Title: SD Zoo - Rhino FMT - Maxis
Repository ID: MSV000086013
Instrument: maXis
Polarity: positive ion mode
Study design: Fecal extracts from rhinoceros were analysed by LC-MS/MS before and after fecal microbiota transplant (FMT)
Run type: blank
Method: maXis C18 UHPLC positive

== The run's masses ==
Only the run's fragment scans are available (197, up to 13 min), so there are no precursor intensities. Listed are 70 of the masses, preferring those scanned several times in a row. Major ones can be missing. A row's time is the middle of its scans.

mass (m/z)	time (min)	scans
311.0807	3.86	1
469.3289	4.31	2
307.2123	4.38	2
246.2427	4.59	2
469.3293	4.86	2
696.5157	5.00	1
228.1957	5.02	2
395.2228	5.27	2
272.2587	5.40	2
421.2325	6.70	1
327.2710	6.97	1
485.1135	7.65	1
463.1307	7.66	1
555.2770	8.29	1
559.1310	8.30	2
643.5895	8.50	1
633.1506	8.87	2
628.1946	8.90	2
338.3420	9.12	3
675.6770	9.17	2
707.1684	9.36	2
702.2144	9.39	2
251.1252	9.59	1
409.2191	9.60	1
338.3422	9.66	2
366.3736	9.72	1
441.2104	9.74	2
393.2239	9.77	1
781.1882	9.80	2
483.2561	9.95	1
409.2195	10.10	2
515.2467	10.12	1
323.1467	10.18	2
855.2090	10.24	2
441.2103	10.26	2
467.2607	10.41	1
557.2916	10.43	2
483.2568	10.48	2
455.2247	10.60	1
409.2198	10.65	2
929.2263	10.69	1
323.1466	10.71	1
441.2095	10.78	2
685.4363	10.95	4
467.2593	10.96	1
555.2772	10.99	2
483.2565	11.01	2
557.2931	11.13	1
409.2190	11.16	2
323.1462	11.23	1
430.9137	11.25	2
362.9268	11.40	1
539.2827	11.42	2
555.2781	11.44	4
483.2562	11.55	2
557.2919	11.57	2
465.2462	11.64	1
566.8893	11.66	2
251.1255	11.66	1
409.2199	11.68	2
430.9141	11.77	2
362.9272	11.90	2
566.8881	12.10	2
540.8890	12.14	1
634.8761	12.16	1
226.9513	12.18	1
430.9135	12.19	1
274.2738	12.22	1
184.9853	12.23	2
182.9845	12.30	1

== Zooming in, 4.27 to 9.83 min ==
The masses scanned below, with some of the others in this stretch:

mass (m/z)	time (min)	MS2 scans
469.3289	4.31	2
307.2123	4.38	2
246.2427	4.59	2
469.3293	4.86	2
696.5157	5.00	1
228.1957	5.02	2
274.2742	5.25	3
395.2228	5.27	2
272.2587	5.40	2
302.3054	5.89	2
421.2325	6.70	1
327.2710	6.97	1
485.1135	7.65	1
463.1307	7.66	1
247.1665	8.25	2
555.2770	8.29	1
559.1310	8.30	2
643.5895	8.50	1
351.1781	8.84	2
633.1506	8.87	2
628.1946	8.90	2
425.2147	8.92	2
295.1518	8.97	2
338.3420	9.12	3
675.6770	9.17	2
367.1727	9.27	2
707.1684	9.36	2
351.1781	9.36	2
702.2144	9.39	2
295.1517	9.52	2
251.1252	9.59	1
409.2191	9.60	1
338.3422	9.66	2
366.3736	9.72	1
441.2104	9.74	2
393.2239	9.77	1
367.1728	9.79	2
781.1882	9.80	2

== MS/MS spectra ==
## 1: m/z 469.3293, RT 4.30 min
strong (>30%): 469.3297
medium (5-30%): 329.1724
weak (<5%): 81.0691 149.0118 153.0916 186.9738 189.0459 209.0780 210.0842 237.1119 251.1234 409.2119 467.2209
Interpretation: Best ion formula, uncertain: C28H46NaO4+. Likely class: Benzene and substituted derivatives.
Assigned peaks:
- m/z 469.3297 C28H46NaO4+ precursor
- m/z 329.1724 C18H26NaO4+
- m/z 153.0916 C9H13O2+
Candidates for C28H46O4 [M+Na]+, with the chance of each:
- bis(2-propylheptyl) benzene-1,2-dicarboxylate, CCCCCC(CCC)COC(=O)c1ccccc1C(=O)OCC(CCC)CCCCC: 6%
- bis(5-methyl-2-propan-2-ylhexyl) benzene-1,2-dicarboxylate, CC(C)CCC(COC(=O)c1ccccc1C(=O)OCC(CCC(C)C)C(C)C)C(C)C: 5%
- other: 89%

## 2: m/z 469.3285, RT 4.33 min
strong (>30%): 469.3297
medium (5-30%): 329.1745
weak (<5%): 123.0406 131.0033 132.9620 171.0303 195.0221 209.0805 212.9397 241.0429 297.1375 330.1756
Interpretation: Best ion formula, uncertain: C28H46NaO4+. This scan alone may not settle the call.

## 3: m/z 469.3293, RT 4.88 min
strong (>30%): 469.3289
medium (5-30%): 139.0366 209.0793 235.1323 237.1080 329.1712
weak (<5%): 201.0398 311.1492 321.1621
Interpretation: C28H46NaO4+; most likely C28H46O4 as [M+Na]+. No structure assigned. Likely class: Benzene and substituted derivatives.
Assigned peaks:
- m/z 469.3289 C28H46NaO4+ precursor
- m/z 329.1712 C18H26NaO4+
- m/z 139.0366 C5H8NaO3+
Candidates for C28H46O4 [M+Na]+, with the chance of each:
- bis(2-propylheptyl) benzene-1,2-dicarboxylate, CCCCCC(CCC)COC(=O)c1ccccc1C(=O)OCC(CCC)CCCCC: 5%
- bis(5-methyl-2-propan-2-ylhexyl) benzene-1,2-dicarboxylate, CC(C)CCC(COC(=O)c1ccccc1C(=O)OCC(CCC(C)C)C(C)C)C(C)C: 5%
- other: 90%

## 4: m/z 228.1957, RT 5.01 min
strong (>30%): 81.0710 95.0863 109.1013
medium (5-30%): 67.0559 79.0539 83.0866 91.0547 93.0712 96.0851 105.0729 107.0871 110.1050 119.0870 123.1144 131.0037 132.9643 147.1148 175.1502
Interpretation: The ion is C13H26NO2+.
Assigned peaks:
- m/z 175.1502 C13H19+
- m/z 119.0870 C9H11+
- m/z 109.1013 C8H13+
- m/z 107.0871 C8H11+
- m/z 95.0863 C7H11+
- m/z 93.0712 C7H9+
- m/z 91.0547 C7H7+
- m/z 83.0866 C6H11+
- m/z 81.0710 C6H9+
- m/z 79.0539 C6H7+

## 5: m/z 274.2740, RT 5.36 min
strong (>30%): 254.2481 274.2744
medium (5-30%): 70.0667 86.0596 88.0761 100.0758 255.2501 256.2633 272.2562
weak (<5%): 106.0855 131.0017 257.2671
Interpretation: The ion is C16H36NO2+.

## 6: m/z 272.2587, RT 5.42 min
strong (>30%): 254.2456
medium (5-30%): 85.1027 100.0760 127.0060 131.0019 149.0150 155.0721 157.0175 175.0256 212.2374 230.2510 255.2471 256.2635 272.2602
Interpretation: The ion is C16H34NO2+. This scan alone may not settle the call.

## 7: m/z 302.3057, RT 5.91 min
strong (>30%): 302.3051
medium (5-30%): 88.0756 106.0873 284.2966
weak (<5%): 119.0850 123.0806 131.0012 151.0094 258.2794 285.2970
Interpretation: The ion is C18H40NO2+.
Assigned peaks:
- m/z 302.3051 C18H40NO2+ precursor
- m/z 284.2966 C18H38NO+
- m/z 258.2794 C16H36NO+

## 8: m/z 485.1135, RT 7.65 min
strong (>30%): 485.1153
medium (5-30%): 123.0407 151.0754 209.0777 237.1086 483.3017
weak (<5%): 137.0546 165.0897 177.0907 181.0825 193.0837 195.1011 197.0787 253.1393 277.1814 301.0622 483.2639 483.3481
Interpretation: The ion is C23H21F3N2NaO3S+. This ion alone may not settle the call.
Assigned peaks:
- m/z 485.1153 C23H21F3N2NaO3S+ precursor
- m/z 151.0754 C9H11O2+

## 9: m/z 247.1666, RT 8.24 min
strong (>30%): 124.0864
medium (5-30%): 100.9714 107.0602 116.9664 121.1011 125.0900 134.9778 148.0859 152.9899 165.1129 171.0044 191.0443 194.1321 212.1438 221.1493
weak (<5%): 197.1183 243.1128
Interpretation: The ion is C12H19N6+.
Assigned peaks:
- m/z 165.1129 C8H13N4+
- m/z 124.0864 C6H10N3+
- m/z 107.0602 C6H7N2+

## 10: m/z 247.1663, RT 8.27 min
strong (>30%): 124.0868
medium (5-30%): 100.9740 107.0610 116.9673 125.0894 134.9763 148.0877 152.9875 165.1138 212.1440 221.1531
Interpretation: Best ion formula, uncertain: C12H19N6+.
Assigned peaks:
- m/z 221.1531 C10H17N6+
- m/z 165.1138 C8H13N4+
- m/z 148.0877 C8H10N3+
- m/z 124.0868 C6H10N3+
- m/z 107.0610 C6H7N2+

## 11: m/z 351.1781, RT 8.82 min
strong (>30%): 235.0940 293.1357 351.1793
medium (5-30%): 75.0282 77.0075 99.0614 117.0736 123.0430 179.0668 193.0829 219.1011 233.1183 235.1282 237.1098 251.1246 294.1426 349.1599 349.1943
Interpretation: C17H28NaO6+; most likely C17H28O6 as [M+Na]+. No structure assigned.
Assigned peaks:
- m/z 351.1793 C17H28NaO6+ precursor
- m/z 293.1357 C14H22NaO5+
- m/z 251.1246 C12H20NaO4+
- m/z 235.0940 C11H16NaO4+
- m/z 233.1183 C14H17O3+
- m/z 219.1011 C11H16NaO3+

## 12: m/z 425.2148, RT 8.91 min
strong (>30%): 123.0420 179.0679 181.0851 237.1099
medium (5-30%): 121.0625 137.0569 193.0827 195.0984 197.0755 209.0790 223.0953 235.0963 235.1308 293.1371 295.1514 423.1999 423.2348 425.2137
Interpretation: C20H34NaO8+; most likely C20H34O8 as [M+Na]+. No structure assigned.
Assigned peaks:
- m/z 425.2137 C20H34NaO8+ precursor
- m/z 293.1371 C14H22NaO5+
- m/z 235.0963 C11H16NaO4+
- m/z 121.0625 C6H10NaO+

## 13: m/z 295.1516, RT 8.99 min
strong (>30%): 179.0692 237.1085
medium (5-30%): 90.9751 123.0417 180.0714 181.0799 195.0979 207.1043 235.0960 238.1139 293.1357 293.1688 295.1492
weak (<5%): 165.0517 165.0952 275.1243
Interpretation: Formula candidates: C12H27N2O2S2+ 0.12. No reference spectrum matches.

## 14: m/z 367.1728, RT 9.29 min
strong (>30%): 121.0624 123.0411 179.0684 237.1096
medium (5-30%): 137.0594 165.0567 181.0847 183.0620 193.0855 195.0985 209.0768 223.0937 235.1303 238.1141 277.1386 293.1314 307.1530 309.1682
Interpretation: C17H28NaO7+; most likely C17H28O7 as [M+Na]+. No structure assigned. This scan alone may not settle the call.
Assigned peaks:
- m/z 309.1682 C15H26NaO5+
- m/z 307.1530 C15H24NaO5+
- m/z 183.0620 C7H12NaO4+
- m/z 121.0624 C6H10NaO+

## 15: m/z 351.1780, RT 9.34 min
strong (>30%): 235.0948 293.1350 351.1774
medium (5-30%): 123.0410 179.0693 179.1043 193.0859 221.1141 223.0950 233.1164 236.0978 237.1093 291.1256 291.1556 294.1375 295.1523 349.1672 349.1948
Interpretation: C17H28NaO6+; most likely C17H28O6 as [M+Na]+. No structure assigned.
Assigned peaks:
- m/z 351.1774 C17H28NaO6+ precursor
- m/z 293.1350 C14H22NaO5+
- m/z 291.1556 C15H24NaO4+
- m/z 235.0948 C11H16NaO4+
- m/z 221.1141 C11H18NaO3+
- m/z 179.1043 C9H16NaO2+

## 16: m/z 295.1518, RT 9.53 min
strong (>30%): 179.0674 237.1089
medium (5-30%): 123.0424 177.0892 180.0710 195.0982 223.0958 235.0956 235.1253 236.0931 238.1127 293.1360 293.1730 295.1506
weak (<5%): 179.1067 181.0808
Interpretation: Best ion formula, uncertain: C14H24NaO5+.
Assigned peaks:
- m/z 235.0956 C11H16NaO4+
- m/z 179.1067 C11H15O2+
Candidates for C14H24O5 [M+Na]+, with the chance of each:
- 1,2-bis[(4S)-2,2-dimethyl-1,3-dioxolan-4-yl]but-3-en-2-ol, C=CC(O)(CC1COC(C)(C)O1)C1COC(C)(C)O1: 16%
- other: 84%

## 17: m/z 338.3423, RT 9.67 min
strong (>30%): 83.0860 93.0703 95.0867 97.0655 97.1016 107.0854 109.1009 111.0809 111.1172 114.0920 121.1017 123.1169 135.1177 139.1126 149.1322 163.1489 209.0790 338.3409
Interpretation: C22H44NO+; most likely C22H43NO as [M+H]+. No structure assigned.
Assigned peaks:
- m/z 338.3409 C22H44NO+ precursor
- m/z 163.1489 C12H19+
- m/z 149.1322 C11H17+
- m/z 139.1126 C9H15O+
- m/z 135.1177 C10H15+
- m/z 123.1169 C9H15+
- m/z 121.1017 C9H13+
- m/z 114.0920 C6H12NO+
- m/z 111.1172 C8H15+
- m/z 111.0809 C7H11O+
- m/z 109.1009 C8H13+
- m/z 107.0854 C8H11+
- m/z 97.1016 C7H13+
- m/z 97.0655 C6H9O+
- m/z 95.0867 C7H11+
- m/z 93.0703 C7H9+
- m/z 83.0860 C6H11+

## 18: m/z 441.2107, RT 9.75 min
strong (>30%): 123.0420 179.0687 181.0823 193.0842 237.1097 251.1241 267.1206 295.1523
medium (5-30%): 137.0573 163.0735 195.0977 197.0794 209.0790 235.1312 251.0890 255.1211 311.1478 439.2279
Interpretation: C20H34NaO9+; most likely C20H34O9 as [M+Na]+. No structure assigned. This scan alone may not settle the call.
Assigned peaks:
- m/z 267.1206 C12H20NaO5+
- m/z 255.1211 C11H20NaO5+
- m/z 251.0890 C11H16NaO5+

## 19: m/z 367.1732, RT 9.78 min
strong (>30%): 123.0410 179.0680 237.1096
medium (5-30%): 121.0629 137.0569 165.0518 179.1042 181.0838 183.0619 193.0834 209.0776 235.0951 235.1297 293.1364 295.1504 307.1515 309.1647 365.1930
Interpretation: C17H28NaO7+; most likely C17H28O7 as [M+Na]+. No structure assigned.
Assigned peaks:
- m/z 307.1515 C15H24NaO5+
- m/z 293.1364 C14H22NaO5+
- m/z 235.0951 C11H16NaO4+
- m/z 179.1042 C9H16NaO2+
- m/z 165.0518 C7H10NaO3+
- m/z 121.0629 C6H10NaO+

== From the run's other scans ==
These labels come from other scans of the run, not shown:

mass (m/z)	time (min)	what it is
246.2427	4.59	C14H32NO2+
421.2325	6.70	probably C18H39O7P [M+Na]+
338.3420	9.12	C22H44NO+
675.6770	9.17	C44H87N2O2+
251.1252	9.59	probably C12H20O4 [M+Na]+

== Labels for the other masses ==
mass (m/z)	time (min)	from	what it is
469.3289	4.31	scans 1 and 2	tentatively C28H46NaO4+
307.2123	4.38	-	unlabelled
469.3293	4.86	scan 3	probably C28H46O4 [M+Na]+
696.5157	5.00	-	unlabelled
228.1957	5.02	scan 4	C13H26NO2+
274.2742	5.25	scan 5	probably C16H36NO2+
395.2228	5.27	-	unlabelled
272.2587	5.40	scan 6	probably C16H34NO2+
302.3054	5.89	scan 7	C18H40NO2+
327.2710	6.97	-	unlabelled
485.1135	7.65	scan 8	probably C23H21F3N2NaO3S+
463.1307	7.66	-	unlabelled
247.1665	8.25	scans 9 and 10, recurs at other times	C12H19N6+ (perhaps background, or a peak's tail)
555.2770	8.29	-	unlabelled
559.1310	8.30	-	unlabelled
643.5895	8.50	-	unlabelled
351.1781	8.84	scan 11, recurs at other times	probably C17H28O6 [M+Na]+ (perhaps background, or a peak's tail)
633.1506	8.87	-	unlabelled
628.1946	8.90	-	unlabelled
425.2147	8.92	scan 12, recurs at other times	probably C20H34O8 [M+Na]+ (perhaps background, or a peak's tail)
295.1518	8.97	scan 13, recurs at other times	unlabelled (perhaps background, or a peak's tail)
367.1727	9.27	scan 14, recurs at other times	probably C17H28O7 [M+Na]+ (perhaps background, or a peak's tail)
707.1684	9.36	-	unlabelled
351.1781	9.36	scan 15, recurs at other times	probably C17H28O6 [M+Na]+ (perhaps background, or a peak's tail)
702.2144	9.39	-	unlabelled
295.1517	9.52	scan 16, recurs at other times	tentatively C14H24NaO5+ (perhaps background, or a peak's tail)
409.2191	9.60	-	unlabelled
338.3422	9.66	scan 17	probably C22H43NO [M+H]+
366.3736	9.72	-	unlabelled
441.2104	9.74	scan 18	probably C20H34O9 [M+Na]+
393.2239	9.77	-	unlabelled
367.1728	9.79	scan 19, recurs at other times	probably C17H28O7 [M+Na]+ (perhaps background, or a peak's tail)
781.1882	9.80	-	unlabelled